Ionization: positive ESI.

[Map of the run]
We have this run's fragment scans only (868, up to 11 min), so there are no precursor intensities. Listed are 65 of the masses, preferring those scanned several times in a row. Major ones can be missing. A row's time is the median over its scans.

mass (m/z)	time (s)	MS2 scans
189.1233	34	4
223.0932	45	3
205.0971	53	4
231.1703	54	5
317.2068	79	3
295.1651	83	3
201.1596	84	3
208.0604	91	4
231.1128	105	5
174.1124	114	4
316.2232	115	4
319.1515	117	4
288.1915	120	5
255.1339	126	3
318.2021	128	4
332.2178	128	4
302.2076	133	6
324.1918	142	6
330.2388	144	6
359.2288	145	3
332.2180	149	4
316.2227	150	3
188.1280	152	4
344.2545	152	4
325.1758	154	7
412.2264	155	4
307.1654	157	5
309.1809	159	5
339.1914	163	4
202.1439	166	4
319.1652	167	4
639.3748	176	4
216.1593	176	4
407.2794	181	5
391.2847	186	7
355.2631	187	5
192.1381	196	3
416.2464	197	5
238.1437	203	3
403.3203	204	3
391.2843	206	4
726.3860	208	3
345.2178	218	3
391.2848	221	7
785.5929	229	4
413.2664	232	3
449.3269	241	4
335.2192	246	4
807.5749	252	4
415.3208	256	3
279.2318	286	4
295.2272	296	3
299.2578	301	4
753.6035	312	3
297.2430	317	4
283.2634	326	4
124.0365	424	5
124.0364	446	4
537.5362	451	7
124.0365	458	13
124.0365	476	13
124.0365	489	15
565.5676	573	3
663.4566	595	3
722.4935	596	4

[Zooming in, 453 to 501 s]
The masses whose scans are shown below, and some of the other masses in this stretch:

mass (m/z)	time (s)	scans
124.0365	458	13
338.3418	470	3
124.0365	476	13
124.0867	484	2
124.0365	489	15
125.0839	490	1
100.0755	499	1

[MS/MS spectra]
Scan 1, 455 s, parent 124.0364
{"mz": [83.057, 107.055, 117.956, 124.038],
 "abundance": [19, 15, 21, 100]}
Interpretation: Best ion formula, uncertain: C4H7NNaO2+. This scan alone may not settle the call.

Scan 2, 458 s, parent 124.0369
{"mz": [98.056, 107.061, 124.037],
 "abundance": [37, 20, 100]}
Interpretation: Best ion formula, uncertain: C4H7NNaO2+. This scan alone may not settle the call.

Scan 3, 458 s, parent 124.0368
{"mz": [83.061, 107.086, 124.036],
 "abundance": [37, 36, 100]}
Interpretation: Best ion formula, uncertain: C4H7NNaO2+. This scan alone may not settle the call.

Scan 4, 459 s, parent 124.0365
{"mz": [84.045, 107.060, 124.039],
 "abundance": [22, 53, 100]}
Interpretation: Best ion formula, uncertain: C4H7NNaO2+. This scan alone may not settle the call.

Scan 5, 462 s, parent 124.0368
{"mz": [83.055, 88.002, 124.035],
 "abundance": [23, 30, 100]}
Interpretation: Best ion formula, uncertain: C4H7NNaO2+. This scan alone may not settle the call.

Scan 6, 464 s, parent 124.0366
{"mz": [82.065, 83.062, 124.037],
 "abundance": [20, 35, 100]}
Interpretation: Best ion formula, uncertain: C4H7NNaO2+. This scan alone may not settle the call.

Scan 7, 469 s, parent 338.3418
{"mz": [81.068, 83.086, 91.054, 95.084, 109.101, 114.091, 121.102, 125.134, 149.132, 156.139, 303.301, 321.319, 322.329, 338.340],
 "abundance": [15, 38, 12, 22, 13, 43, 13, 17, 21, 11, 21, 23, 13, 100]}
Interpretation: Composition C22H44NO+; not identified further.

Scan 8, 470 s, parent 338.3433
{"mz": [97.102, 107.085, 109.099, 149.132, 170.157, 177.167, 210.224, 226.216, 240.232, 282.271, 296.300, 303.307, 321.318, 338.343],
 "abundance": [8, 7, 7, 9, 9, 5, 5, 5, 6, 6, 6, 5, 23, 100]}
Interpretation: Neutral losses: H2O + NH3 to 303.307. Small ions: 107.085 C8H11+.

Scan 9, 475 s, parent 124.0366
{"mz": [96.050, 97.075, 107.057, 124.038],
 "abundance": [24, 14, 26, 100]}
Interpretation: Best ion formula, uncertain: C4H7NNaO2+. This scan alone may not settle the call.

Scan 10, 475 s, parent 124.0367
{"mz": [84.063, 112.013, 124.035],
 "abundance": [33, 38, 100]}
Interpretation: Best ion formula, uncertain: C4H7NNaO2+. This scan alone may not settle the call.

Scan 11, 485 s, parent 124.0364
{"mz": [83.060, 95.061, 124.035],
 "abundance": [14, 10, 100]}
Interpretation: Best ion formula, uncertain: C4H7NNaO2+. This scan alone may not settle the call.

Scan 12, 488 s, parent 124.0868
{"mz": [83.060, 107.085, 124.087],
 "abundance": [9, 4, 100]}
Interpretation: Composition C6H10N3+; not identified further. Class: Diazines. This scan alone may not settle the call.
Annotated peaks: 124.087 precursor; 83.060 C4H7N2+ loss of C2H3N

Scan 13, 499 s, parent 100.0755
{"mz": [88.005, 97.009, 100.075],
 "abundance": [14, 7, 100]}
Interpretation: Best ion formula, uncertain: C5H10NO+. This ion alone may not settle the call.

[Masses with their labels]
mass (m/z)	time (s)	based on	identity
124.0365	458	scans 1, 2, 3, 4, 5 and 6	tentatively C4H7NNaO2+
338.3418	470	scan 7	probably C22H44NO+
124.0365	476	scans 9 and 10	tentatively C4H7NNaO2+
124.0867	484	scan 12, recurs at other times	probably C6H10N3+ (perhaps background, or a peak's tail)
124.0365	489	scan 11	tentatively C4H7NNaO2+
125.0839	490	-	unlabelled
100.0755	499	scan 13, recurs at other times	tentatively C5H10NO+ (perhaps background, or a peak's tail)